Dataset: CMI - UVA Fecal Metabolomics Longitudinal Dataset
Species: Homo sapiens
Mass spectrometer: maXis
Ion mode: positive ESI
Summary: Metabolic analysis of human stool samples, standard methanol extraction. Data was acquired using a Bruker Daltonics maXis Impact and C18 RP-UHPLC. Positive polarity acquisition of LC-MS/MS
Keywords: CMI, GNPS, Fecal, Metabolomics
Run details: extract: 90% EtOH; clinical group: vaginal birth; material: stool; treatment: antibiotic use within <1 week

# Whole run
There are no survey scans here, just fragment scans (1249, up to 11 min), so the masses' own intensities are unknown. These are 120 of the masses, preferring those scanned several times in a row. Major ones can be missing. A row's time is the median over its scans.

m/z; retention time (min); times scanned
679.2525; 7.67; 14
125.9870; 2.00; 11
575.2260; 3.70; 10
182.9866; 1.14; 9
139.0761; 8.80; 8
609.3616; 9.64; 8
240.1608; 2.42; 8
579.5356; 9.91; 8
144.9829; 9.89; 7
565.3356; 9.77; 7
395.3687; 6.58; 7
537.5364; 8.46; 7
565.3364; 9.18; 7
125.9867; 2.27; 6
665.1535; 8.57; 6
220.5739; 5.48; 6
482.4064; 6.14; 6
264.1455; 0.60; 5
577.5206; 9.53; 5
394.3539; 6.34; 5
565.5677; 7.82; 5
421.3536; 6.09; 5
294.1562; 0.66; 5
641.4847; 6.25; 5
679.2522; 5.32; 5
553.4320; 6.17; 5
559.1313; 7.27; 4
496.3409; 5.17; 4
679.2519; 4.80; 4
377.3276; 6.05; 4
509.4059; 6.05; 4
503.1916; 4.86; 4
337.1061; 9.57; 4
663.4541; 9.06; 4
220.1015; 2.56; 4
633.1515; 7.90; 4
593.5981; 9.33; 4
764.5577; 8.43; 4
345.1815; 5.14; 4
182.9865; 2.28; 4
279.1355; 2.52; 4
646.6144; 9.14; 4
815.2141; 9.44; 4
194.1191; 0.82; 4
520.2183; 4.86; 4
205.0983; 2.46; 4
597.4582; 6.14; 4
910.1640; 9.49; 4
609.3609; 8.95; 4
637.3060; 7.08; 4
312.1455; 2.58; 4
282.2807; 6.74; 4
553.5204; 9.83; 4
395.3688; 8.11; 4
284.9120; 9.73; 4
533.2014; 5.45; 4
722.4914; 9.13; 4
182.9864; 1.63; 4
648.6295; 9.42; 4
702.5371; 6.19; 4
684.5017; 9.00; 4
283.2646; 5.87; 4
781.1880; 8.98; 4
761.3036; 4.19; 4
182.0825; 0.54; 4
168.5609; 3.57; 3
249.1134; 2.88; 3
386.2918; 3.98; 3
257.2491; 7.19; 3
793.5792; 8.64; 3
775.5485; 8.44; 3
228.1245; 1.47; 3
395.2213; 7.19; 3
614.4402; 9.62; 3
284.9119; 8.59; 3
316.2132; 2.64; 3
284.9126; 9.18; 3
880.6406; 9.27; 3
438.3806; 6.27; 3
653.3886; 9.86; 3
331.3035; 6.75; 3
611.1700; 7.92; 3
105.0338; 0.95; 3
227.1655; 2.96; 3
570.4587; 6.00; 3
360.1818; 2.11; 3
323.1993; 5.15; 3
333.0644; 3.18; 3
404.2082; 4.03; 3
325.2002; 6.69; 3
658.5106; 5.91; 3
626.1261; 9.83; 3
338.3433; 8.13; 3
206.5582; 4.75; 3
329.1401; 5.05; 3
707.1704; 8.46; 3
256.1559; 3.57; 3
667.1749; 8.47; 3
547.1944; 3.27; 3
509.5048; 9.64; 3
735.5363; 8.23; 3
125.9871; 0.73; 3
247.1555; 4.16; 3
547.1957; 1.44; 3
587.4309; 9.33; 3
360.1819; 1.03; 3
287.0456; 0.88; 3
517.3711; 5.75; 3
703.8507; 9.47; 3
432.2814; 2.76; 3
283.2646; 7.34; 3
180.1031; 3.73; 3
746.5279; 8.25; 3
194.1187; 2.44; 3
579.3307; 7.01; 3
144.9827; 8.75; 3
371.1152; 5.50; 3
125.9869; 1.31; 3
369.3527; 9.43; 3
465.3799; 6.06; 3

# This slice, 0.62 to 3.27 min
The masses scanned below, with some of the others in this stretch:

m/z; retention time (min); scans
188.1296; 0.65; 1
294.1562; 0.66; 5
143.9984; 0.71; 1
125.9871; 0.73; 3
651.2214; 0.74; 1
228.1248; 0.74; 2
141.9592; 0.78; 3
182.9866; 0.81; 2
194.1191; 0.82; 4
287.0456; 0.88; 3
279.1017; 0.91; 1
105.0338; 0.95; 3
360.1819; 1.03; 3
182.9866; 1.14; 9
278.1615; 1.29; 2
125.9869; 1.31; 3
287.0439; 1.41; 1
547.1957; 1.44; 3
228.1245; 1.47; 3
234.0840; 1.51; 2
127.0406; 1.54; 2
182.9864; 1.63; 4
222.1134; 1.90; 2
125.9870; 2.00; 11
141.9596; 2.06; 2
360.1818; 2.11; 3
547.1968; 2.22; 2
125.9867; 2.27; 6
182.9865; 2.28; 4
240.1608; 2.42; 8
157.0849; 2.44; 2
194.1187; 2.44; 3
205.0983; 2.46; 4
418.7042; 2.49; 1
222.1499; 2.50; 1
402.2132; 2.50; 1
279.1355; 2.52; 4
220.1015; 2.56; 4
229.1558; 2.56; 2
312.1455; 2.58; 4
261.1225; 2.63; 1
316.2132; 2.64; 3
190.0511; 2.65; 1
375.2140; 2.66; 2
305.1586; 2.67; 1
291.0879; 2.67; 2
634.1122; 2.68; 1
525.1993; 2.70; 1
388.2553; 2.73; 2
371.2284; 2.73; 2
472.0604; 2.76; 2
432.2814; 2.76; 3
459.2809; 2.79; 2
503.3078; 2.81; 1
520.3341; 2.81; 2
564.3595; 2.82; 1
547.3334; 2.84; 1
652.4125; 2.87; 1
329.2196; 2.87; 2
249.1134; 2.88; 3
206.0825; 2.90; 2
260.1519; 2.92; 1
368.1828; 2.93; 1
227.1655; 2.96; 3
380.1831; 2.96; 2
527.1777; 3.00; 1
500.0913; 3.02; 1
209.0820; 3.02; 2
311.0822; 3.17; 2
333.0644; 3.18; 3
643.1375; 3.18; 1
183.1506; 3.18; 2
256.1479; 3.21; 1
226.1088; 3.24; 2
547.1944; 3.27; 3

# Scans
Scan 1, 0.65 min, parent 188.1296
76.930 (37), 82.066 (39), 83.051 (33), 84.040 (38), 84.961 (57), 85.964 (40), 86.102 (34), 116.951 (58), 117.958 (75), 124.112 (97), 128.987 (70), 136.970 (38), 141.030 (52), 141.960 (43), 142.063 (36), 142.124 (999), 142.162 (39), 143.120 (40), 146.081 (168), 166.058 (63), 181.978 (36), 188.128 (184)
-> Ion C9H18NO3+, likely [M+H]+ of C9H17NO3; structure open. Class: Carboxylic acids and derivatives.
Chance of each structure for C9H17NO3 [M+H]+: 0.10 1-butyl-4-hydroxypyrrolidine-2-carboxylic acid, CCCCN1CC(O)CC1C(=O)O; 0.90 not listed
Annotated peaks: 124.112 C8H14N+ loss of CH2O2 + H2O; 142.124 C8H16NO+ loss of CH2O2; 146.081 C6H12NO3+ loss of C3H6; 188.128 C9H18NO3+ precursor

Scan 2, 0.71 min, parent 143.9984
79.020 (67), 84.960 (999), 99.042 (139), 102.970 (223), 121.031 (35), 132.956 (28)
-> Reads as inorganic or metal-containing ion.

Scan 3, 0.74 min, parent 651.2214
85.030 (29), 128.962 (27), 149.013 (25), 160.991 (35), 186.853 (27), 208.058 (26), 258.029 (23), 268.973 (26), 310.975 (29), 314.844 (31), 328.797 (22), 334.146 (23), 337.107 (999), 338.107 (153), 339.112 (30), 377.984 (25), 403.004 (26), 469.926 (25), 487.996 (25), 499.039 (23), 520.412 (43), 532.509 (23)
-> Tentative composition C36H36NaO10+. This scan alone may not settle the call.

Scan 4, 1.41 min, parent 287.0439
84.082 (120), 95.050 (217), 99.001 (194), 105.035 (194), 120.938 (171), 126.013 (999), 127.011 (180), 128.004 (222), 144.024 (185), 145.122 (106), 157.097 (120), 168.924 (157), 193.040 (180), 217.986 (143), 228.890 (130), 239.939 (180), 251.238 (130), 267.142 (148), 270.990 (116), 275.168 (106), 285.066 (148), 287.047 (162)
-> Low-mass fragments fit 95.050 C6H7O+, 84.082 C5H10N+. Formula: undetermined. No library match.

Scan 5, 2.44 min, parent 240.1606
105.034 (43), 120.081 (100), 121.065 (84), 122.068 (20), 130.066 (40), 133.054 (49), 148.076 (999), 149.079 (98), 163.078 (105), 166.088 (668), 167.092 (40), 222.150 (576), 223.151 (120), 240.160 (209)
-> Neutral formula C13H21NO3 ([M+H]+); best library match Salbutamol, SMILES CC(C)(C)NCC(O)c1ccc(O)c(CO)c1. (Benzene and substituted derivatives).
Annotated peaks: 121.065 C8H9O+; 130.066 C9H8N+; 166.088 C9H12NO2+ loss of C4H10O; 222.150 C13H20NO2+ loss of H2O; 240.160 C13H22NO3+ precursor

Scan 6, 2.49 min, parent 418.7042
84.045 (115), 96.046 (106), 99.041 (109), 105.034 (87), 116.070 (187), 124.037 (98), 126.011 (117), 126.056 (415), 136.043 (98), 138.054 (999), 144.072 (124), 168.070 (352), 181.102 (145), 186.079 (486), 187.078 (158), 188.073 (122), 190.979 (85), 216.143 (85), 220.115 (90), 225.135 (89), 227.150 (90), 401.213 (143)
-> Low-mass fragments fit 96.046 C5H6NO+, 84.045 C4H6NO+. Formula: undetermined. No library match.

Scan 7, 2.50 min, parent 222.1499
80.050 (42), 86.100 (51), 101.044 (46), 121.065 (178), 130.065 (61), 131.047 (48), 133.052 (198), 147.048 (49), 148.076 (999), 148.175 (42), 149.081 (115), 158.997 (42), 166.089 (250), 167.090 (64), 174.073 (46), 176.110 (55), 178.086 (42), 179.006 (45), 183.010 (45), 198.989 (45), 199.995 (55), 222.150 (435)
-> Appears at about the same time as scan 5, and together they fit one molecule, C13H21NO3, as [M+H]+ there and [M+H-H2O]+ here. So this ion is probably C13H20NO2+.
Annotated peaks: 80.050 C5H6N+; 121.065 C8H9O+; 133.052 C8H7NO+•; 148.076 C9H10NO+ loss of C4H10O; 222.150 C13H20NO2+ precursor

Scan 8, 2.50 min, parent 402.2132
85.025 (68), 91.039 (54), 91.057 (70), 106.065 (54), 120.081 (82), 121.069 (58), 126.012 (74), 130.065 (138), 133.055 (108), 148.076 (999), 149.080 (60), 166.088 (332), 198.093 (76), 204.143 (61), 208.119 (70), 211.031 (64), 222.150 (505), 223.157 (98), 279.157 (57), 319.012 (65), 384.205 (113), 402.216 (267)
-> Ion C19H32NO8+, likely [M+H]+ of C19H31NO8; structure open.
Chance of each structure for C19H31NO8 [M+H]+: 0.11 CC(C)(C)NCC(O)c1ccc(O)c(COC2OC(CO)C(O)C(O)C2O)c1 (in silico); 0.06 CC(C)(C)NCC(O)c1ccc(OC2OC(CO)C(O)C(O)C2O)c(CO)c1 (in silico); 0.04 CC(C)(C)NCC(OC1OC(CO)C(O)C(O)C1O)c1ccc(O)c(CO)c1 (in silico); 0.79 not listed
Annotated peaks: 91.039 C3H7O3+; 106.065 C7H8N+; 120.081 C8H10N+; 130.065 C9H8N+; 148.076 C9H10NO+; 198.093 C13H12NO+; 208.119 C8H18NO5+; 222.150 C13H20NO2+; 384.205 C19H30NO7+ loss of H2O; 402.216 C19H32NO8+ precursor

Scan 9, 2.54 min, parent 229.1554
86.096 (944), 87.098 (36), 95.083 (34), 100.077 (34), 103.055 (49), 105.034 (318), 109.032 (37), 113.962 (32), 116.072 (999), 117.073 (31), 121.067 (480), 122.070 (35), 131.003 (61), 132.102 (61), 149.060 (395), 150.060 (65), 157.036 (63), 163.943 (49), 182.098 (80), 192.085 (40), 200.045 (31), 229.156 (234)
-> Ion C11H21N2O3+, likely [M+H]+ of C11H20N2O3; structure open. Class: Carboxylic acids and derivatives.
Chance of each structure for C11H20N2O3 [M+H]+: 0.06 H-Ile-Pro-OH, CCC(C)C(N)C(=O)N1CCCC1C(=O)O; 0.05 Leucylproline, CC(C)CC(N)C(=O)N1CCCC1C(=O)O; 0.89 not listed
Annotated peaks: 86.096 C5H12N+; 103.055 C8H7+; 105.034 C7H5O+; 116.072 C5H10NO2+; 132.102 C6H14NO2+ loss of C5H7NO; 229.156 C11H21N2O3+ precursor

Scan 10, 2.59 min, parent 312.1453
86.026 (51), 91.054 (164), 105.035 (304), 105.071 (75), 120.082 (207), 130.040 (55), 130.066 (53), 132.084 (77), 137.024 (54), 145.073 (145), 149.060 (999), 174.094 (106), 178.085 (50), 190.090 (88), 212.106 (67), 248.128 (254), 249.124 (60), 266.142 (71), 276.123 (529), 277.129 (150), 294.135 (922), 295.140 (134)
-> Ion C15H22NO6+, likely [M+H]+ of C15H21NO6; structure open.
Annotated peaks: 91.054 C7H7+; 105.035 C7H5O+; 105.071 C8H9+; 120.082 C8H10N+; 130.066 C9H8N+; 137.024 C7H5O3+; 149.060 C9H9O2+; 248.128 C14H18NO3+ loss of CH2O2 + H2O; 276.123 C15H18NO4+ loss of 2 H2O; 294.135 C15H20NO5+ loss of H2O

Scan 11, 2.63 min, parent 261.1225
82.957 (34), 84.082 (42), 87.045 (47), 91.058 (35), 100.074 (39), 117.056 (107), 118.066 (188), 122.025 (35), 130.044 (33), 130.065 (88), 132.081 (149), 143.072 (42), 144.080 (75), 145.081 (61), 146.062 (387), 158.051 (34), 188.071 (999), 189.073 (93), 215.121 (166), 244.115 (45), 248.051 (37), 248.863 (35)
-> Ion C14H17N2O3+, likely [M+H]+ of C14H16N2O3; structure open. Class: Indoles and derivatives.
Chance of each structure for C14H16N2O3 [M+H]+: 0.19 3-(1H-indol-3-yl)-2-(2-oxopropylamino)propanoic acid, CC(=O)CNC(Cc1c[nH]c2ccccc12)C(=O)O; 0.81 not listed
Annotated peaks: 84.082 C5H10N+; 87.045 C4H7O2+; 117.056 C5H9O3+; 118.066 C8H8N+; 130.065 C9H8N+; 132.081 C9H10N+; 188.071 C11H10NO2+ loss of C3H7NO

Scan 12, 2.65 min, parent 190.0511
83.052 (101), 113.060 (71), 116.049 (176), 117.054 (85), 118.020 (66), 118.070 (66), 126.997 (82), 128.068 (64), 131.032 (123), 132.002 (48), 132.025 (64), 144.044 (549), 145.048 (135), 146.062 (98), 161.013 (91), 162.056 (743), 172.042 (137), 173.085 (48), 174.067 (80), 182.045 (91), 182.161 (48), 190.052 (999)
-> Ion C10H8NO3+, likely [M+H]+ of C10H7NO3; structure open.
Chance of each structure for C10H7NO3 [M+H]+: 0.14 Kynurenic acid, O=C(O)c1cc(=O)c2ccccc2[nH]1; 0.07 8-hydroxy-2-quinolinecarboxylic acid, O=C(O)c1ccc2cccc(O)c2n1; 0.79 not listed
Annotated peaks: 116.049 C8H6N+ loss of C2H2O3; 144.044 C9H6NO+ loss of CH2O2; 162.056 C9H8NO2+ loss of CO; 190.052 C10H8NO3+ precursor

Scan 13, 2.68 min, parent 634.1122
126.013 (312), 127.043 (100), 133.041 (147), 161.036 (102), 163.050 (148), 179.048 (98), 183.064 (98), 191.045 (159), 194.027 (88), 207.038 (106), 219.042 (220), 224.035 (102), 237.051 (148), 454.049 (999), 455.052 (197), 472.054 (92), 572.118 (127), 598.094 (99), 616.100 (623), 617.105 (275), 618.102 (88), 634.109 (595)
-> Mass differences fit H2O to 616.100, C6H12O6 to 454.049. Formula: undetermined. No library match.

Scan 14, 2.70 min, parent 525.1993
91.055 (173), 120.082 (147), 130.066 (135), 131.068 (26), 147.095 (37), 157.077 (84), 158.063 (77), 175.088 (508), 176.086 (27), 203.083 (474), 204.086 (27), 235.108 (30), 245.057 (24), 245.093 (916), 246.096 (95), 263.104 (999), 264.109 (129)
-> Ion formula C26H29N4O8+; adduct and structure open. Class: Carboxylic acids and derivatives.
Annotated peaks: 91.055 C7H7+; 120.082 C8H10N+; 130.066 C9H8N+; 157.077 C10H9N2+; 175.088 C10H11N2O+; 203.083 C11H11N2O2+; 245.093 C13H13N2O3+; 263.104 C13H15N2O4+

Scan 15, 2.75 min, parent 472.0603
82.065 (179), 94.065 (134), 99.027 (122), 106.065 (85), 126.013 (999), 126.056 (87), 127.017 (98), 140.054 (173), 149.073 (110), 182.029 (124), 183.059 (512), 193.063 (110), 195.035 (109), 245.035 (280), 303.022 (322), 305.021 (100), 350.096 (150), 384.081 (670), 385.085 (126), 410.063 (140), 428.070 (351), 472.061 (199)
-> Ion C16H18N5O8S2+, likely [M+H]+ of C16H17N5O8S2; structure open.
Chance of each structure for C16H17N5O8S2 [M+H]+: 0.10 CC=C1CSC(C(NC(=O)C(=NOCC(=O)O)c2csc(N)n2)C(=O)O)N=C1C(=O)O; 0.03 CC1OC(=O)C2=C1CSC(C(NC(=O)C(=NOCC(=O)O)c1csc(N)n1)C(=O)O)N2; 0.87 not listed
Annotated peaks: 82.065 C5H8N+; 94.065 C6H8N+; 99.027 C5H7S+; 106.065 C7H8N+; 126.013 C4H4N3S+; 126.056 C6H8NO2+; 140.054 C7H10NS+; 183.059 C8H11N2OS+; 193.063 C9H9N2O3+; 195.035 C7H7N4OS+; 305.021 C8H9N4O7S+; 384.081 C14H18N5O4S2+ loss of C2O4; 410.063 C15H16N5O5S2+ loss of CH2O3; 428.070 C15H18N5O6S2+ loss of CO2; 472.061 C16H18N5O8S2+ precursor

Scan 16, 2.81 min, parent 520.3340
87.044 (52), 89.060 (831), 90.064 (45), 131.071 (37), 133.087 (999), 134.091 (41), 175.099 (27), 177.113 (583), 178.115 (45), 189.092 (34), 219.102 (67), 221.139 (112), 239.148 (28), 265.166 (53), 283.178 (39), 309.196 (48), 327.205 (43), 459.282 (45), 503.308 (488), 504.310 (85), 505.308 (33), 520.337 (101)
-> C22H46O12, [M+NH4]+: undecaethylene glycol or an isomer (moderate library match). OCCOCCOCCOCCOCCOCCOCCOCCOCCOCCOCCO. (Organic oxygen compounds / Organooxygen compounds).
Annotated peaks: 87.044 C4H7O2+; 89.060 C4H9O2+; 131.071 C6H11O3+; 133.087 C6H13O3+; 177.113 C8H17O4+; 221.139 C10H21O5+; 503.308 C22H47O12+ loss of NH3; 520.337 C22H50NO12+ precursor

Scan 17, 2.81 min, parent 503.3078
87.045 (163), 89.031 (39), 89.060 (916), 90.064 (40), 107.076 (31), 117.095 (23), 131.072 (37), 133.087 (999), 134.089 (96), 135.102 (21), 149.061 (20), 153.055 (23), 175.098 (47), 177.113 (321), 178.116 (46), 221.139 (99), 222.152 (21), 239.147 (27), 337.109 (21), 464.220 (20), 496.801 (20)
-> Elutes with scan 16, and together they fit one molecule, C22H46O12, as [M+NH4]+ there and [M+H]+ here. [M+H]+ of undecaethylene glycol (C22H46O12); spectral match. OCCOCCOCCOCCOCCOCCOCCOCCOCCOCCOCCO Isomers are not excluded. Class: Organic oxygen compounds / Organooxygen compounds.
Annotated peaks: 87.045 C4H7O2+; 89.060 C4H9O2+ (*CCOCCO); 131.072 C6H11O3+; 133.087 C6H13O3+ (*CCOCCOCCO); 135.102 C6H15O3+ (*CCOCCOCCO); 175.098 C8H15O4+; 177.113 C8H17O4+ (*CCOCCOCCOCCO); 221.139 C10H21O5+ (*CCOCCOCCOCCOCCO)

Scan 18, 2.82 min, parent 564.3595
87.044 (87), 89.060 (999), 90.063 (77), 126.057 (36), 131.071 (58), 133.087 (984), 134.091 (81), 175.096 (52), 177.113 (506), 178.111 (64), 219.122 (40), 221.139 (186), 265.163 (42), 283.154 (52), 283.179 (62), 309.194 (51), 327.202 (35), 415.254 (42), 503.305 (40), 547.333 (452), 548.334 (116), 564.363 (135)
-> Formula C24H50O13, ion [M+NH4]+. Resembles dodecaethylene glycol (OCCOCCOCCOCCOCCOCCOCCOCCOCCOCCOCCOCCO) but not peak for peak; possibly an isomer. Compound class: Organic oxygen compounds > Organooxygen compounds.
Annotated peaks: 87.044 C4H7O2+; 89.060 C4H9O2+; 131.071 C6H11O3+; 133.087 C6H13O3+; 175.096 C8H15O4+; 177.113 C8H17O4+; 221.139 C10H21O5+; 503.305 C22H47O12+ loss of C2H7NO; 547.333 C24H51O13+ loss of NH3; 564.363 C24H54NO13+ precursor

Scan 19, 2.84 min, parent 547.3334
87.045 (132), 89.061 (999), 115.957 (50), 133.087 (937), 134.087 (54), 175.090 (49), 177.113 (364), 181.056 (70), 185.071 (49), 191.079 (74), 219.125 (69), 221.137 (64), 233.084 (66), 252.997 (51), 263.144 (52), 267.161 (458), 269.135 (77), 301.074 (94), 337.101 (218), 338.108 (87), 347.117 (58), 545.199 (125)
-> Comes out with scan 18, and the two masses fit one molecule, C24H50O13, as [M+NH4]+ there and [M+H]+ here. [M+H]+ of C24H50O13: dodecaethylene glycol, OCCOCCOCCOCCOCCOCCOCCOCCOCCOCCOCCOCCO.
Chance of each structure for C24H50O13 [M+H]+: 0.98 dodecaethylene glycol, OCCOCCOCCOCCOCCOCCOCCOCCOCCOCCOCCOCCO; 0.02 not listed
Annotated peaks: 87.045 C4H7O2+; 89.061 C4H9O2+ (*CCOCCO); 133.087 C6H13O3+ (*CCOCCOCCO); 177.113 C8H17O4+ (*CCOCCOCCOCCO); 219.125 C10H19O5+; 263.144 C19H19O+; 267.161 C15H23O4+; 269.135 C21H17+; 337.101 C9H21O13+

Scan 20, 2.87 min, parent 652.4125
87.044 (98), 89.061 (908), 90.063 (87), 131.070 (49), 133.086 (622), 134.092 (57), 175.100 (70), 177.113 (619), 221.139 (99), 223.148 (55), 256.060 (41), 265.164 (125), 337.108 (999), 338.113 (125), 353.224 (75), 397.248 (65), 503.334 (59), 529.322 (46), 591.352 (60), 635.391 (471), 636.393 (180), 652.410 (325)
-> Ion formula C28H62NO15+; adduct and structure open. Class: Organooxygen compounds.
Annotated peaks: 87.044 C4H7O2+; 89.061 C4H9O2+; 131.070 C6H11O3+; 133.086 C6H13O3+; 177.113 C8H17O4+; 221.139 C10H21O5+; 223.148 C17H19+; 265.164 C12H25O6+; 635.391 C28H59O15+ loss of NH3; 652.410 C28H62NO15+ precursor

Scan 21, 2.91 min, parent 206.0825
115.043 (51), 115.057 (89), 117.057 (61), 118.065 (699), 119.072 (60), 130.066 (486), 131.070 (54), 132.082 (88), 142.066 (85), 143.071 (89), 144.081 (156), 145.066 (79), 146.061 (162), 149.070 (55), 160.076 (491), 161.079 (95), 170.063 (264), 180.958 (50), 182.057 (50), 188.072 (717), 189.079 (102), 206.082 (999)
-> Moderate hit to Indolelactic acid, O=C(O)C(O)Cc1c[nH]c2ccccc12; C11H11NO3 as [M+H]+. The formula is firmer than the structure. Class: Organoheterocyclic compounds > Indoles and derivatives.
Annotated peaks: 118.065 C8H8N+ loss of C3H4O3; 130.066 C9H8N+ loss of C2H4O3; 132.082 C9H10N+ loss of C2H2O3; 142.066 C10H8N+ loss of CH2O2 + H2O; 144.081 C10H10N+ loss of CH2O3; 146.061 C9H8NO+ loss of C2H4O2; 160.076 C10H10NO+ loss of CH2O2; 188.072 C11H10NO2+ loss of H2O; 189.079 C11H11NO2+•; 206.082 C11H12NO3+ precursor

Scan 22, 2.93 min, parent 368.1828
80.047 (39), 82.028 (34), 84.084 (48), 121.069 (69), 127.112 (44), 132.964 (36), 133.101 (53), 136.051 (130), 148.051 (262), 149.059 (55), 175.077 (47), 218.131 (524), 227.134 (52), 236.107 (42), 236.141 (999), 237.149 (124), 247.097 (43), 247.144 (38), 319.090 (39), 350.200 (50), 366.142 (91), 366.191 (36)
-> Ion C17H26N3O6+, likely [M+H]+ of C17H25N3O6; structure open. Class: Pyrimidine nucleosides.
Chance of each structure for C17H25N3O6 [M+H]+: 0.15 CCCCCC(O)c1cnc2ccn(C3OC(CO)C(O)C3O)c(=O)n12 (in silico); 0.85 not listed
Annotated peaks: 127.112 C8H15O+; 133.101 C10H13+; 136.051 C6H6N3O+; 148.051 C7H6N3O+; 175.077 C11H11O2+; 218.131 C12H16N3O+; 236.107 C16H14NO+; 236.141 C12H18N3O2+; 237.149 C14H21O3+; 247.097 C14H15O4+

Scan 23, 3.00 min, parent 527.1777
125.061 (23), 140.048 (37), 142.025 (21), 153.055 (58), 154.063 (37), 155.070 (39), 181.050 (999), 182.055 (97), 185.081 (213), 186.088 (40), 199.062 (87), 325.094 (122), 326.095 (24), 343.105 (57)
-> [M+H]+ of C24H30O13; a weak lead is COc1cc(C(=O)OCC2OC(Oc3cc(OC)c(OC)c(OC)c3)C(O)C(O)C2O)cc(OC)c1O or something close to it. Class: Tannins.
Chance of each structure for C24H30O13 [M+H]+: 0.12 COc1cc(C(=O)OCC2OC(Oc3cc(OC)c(OC)c(OC)c3)C(O)C(O)C2O)cc(OC)c1O; 0.04 COc1cc(OC)c(OC2OC(COC(=O)c3cc(OC)c(O)c(OC)c3)C(O)C(O)C2O)c(OC)c1 (in silico); 0.84 not listed
Annotated peaks: 153.055 C8H9O3+; 181.050 C9H9O4+; 185.081 C9H13O4+; 199.062 C9H11O5+; 325.094 C15H17O8+; 343.105 C15H19O9+

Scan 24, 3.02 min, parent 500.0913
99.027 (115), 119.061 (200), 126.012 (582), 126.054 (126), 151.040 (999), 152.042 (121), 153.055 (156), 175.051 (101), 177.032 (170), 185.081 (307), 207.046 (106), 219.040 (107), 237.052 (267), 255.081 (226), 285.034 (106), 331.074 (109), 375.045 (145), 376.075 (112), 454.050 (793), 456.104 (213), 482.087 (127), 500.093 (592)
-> Mass differences fit CO2 to 456.104, C2H6O to 454.050. Low-mass fragments fit 119.061 C7H7N2+. Formula: undetermined. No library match.

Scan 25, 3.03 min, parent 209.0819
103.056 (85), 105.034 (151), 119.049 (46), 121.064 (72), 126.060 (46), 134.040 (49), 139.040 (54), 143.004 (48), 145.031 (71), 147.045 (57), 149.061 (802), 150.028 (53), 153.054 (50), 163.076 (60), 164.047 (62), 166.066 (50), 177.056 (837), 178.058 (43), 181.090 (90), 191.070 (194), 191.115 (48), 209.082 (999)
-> Ion formula C11H13O4+; adduct and structure open.
Annotated peaks: 105.034 C7H5O+; 119.049 C8H7O+ loss of C3H6O3; 139.040 C7H7O3+ loss of C4H6O; 147.045 C9H7O2+ loss of C2H6O2; 149.061 C9H9O2+ loss of C2H4O2; 153.054 C8H9O3+ loss of C3H4O; 163.076 C10H11O2+ loss of CH2O2; 177.056 C10H9O3+ loss of CH4O; 191.070 C11H11O3+ loss of H2O; 209.082 C11H13O4+ precursor

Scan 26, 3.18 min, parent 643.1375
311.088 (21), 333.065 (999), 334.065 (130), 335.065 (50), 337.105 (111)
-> Ion formula C24H28N8NaO8S2+; adduct and structure open.

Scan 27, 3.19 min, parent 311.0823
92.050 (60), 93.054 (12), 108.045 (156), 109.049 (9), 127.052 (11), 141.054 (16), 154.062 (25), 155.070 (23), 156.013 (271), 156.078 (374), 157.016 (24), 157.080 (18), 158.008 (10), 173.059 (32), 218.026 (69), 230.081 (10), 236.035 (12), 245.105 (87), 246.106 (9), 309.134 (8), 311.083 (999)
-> Likely Sulfadimethoxine, COc1cc(NS(=O)(=O)c2ccc(N)cc2)nc(OC)n1 (C12H14N4O4S, [M+H]+). Class: Benzene and substituted derivatives.
Chance of each structure for C12H14N4O4S [M+H]+: 0.79 Sulfadimethoxine, COc1cc(NS(=O)(=O)c2ccc(N)cc2)nc(OC)n1; 0.09 sulphamoprine, COc1cc(OC)nc(NS(=O)(=O)c2ccc(N)cc2)n1; 0.05 Sulfadoxine, COc1ncnc(NS(=O)(=O)c2ccc(N)cc2)c1OC; 0.07 not listed
Annotated peaks: 92.050 C6H6N+ (*c1ccc(N)cc1); 108.045 C6H6NO+; 154.062 C6H8N3O2+ (*Nc1cc(OC)nc(OC)n1); 155.070 C8H11O3+; 156.013 C6H6NO2S+ (*S(=O)(=O)c1ccc(N)cc1); 156.078 C6H10N3O2+ (*Nc1cc(OC)nc(OC)n1); 218.026 C9H6N4OS+•; 245.105 C12H13N4O2+ loss of H2O2S; 311.083 C12H15N4O4S+ precursor

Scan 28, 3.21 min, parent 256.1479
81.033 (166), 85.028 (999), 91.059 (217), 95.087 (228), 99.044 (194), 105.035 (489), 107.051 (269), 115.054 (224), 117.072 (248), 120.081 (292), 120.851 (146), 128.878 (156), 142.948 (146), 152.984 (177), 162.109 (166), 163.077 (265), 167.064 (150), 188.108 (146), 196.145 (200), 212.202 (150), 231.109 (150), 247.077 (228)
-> Low-mass fragments fit 120.081 C8H10N+, 107.051 C7H7O+. Possible markers: 120.081 (phenylalanine immonium). Formula candidates: C12H22N3OS+ 0.14. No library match.

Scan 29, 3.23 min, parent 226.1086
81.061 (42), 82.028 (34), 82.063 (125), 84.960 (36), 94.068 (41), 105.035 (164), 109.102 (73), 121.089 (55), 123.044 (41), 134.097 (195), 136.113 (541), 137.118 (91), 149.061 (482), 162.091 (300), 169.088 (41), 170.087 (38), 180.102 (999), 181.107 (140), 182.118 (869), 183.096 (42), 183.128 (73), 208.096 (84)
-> Ion C11H16NO4+, likely [M+H]+ of C11H15NO4; structure open.
Annotated peaks: 105.035 C7H5O+; 109.102 C8H13+; 123.044 C7H7O2+; 134.097 C9H12N+ loss of C2H4O4; 136.113 C9H14N+ loss of C2H2O4; 149.061 C9H9O2+ loss of C2H7NO2; 180.102 C10H14NO2+ loss of CH2O2; 182.118 C10H16NO2+ loss of CO2

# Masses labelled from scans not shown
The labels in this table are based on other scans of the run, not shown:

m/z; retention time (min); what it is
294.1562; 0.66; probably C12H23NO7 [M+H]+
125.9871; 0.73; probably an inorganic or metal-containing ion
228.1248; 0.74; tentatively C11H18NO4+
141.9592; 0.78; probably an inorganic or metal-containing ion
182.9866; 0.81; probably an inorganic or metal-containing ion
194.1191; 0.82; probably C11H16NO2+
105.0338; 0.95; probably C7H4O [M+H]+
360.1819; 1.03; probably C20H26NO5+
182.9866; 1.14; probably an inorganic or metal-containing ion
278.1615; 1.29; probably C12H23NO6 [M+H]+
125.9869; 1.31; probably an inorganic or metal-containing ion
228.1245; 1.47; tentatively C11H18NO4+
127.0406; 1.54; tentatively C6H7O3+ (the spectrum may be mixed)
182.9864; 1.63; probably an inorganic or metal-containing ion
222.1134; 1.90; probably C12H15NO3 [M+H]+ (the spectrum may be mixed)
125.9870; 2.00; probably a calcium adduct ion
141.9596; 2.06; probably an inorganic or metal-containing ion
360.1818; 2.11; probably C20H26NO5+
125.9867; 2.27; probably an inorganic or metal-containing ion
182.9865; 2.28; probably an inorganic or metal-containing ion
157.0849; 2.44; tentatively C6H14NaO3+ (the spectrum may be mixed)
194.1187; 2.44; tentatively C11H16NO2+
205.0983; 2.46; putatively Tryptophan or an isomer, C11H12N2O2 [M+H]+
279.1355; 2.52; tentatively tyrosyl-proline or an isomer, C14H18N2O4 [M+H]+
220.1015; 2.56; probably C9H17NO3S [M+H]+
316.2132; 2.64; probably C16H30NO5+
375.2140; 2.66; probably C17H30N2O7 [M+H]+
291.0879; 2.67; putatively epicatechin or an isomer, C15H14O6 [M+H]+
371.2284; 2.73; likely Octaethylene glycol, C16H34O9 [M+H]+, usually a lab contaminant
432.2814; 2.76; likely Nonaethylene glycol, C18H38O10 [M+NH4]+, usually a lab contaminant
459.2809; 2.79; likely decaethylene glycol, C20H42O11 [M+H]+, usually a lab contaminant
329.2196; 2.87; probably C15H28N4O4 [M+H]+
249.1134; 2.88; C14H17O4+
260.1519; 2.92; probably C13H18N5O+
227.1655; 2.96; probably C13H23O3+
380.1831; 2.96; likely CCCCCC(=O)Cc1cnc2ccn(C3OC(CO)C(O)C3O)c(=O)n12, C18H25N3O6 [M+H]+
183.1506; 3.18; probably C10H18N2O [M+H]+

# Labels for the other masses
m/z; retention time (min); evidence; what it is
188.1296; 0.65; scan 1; probably C9H17NO3 [M+H]+
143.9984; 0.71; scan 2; probably an inorganic or metal-containing ion
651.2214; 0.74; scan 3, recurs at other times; tentatively C36H36NaO10+ (perhaps background, or a peak's tail)
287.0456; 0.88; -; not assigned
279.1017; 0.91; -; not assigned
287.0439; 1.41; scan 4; not assigned
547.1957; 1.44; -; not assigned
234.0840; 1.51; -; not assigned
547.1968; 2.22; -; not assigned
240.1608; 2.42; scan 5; putatively Salbutamol, C13H21NO3 [M+H]+
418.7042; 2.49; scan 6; not assigned
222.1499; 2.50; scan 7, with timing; probably [M+H-H2O]+ of the molecule that gives 240.1608 (putatively Salbutamol)
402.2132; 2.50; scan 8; probably C19H31NO8 [M+H]+
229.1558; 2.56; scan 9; probably C11H20N2O3 [M+H]+
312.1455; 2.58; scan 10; probably C15H21NO6 [M+H]+
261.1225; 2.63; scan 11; probably C14H16N2O3 [M+H]+
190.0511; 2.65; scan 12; probably C10H7NO3 [M+H]+
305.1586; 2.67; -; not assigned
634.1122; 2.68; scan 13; not assigned
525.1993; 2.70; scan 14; C26H29N4O8+
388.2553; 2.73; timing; probably [M+NH4]+ of the molecule that gives 371.2284 (likely Octaethylene glycol), usually a lab contaminant
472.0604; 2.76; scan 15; probably C16H17N5O8S2 [M+H]+
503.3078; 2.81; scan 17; putatively undecaethylene glycol, C22H46O12 [M+H]+, usually a lab contaminant
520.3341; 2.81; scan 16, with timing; probably [M+NH4]+ of the molecule that gives 503.3078 (putatively undecaethylene glycol), usually a lab contaminant
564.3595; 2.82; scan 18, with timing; probably [M+NH4]+ of the molecule that gives 547.3334 (dodecaethylene glycol), usually a lab contaminant
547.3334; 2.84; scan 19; dodecaethylene glycol, C24H50O13 [M+H]+, usually a lab contaminant
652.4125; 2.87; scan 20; C28H62NO15+
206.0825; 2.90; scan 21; tentatively Indolelactic acid or an isomer, C11H11NO3 [M+H]+
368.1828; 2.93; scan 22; probably C17H25N3O6 [M+H]+
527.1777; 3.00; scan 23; tentatively COc1cc(C(=O)OCC2OC(Oc3cc(OC)c(OC)c(OC)c3)C(O)C(O)C2O)cc(OC)c1O or an isomer, C24H30O13 [M+H]+
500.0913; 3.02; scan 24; not assigned
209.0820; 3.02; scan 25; C11H13O4+
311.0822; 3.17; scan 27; likely Sulfadimethoxine, C12H14N4O4S [M+H]+, often an added standard
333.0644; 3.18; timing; probably [M+Na]+ of the molecule that gives 311.0822 (likely Sulfadimethoxine), often an added standard
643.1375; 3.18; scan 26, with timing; probably [2M+Na]+ of the molecule that gives 311.0822 (likely Sulfadimethoxine), often an added standard
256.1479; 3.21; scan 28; not assigned
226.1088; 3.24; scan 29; probably C11H15NO4 [M+H]+
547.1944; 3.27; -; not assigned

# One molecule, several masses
- At 2.42 min, 2 masses probably come from one molecule, putatively Salbutamol (C13H21NO3): 240.1608 [M+H]+ and 222.1499 [M+H-H2O]+.
- At 2.73 min, 2 masses probably come from one molecule, likely Octaethylene glycol (C16H34O9), usually a lab contaminant: 371.2284 [M+H]+ and 388.2553 [M+NH4]+.
- At 2.81 min, 2 masses probably come from one molecule, putatively undecaethylene glycol (C22H46O12), usually a lab contaminant: 503.3078 [M+H]+ and 520.3341 [M+NH4]+.
- At 2.84 min, 2 masses probably come from one molecule, dodecaethylene glycol (C24H50O13), usually a lab contaminant: 547.3334 [M+H]+ and 564.3595 [M+NH4]+.
- At 3.17 min, 3 masses probably come from one molecule, likely Sulfadimethoxine (C12H14N4O4S), often an added standard: 311.0822 [M+H]+, 333.0644 [M+Na]+ and 643.1375 [2M+Na]+.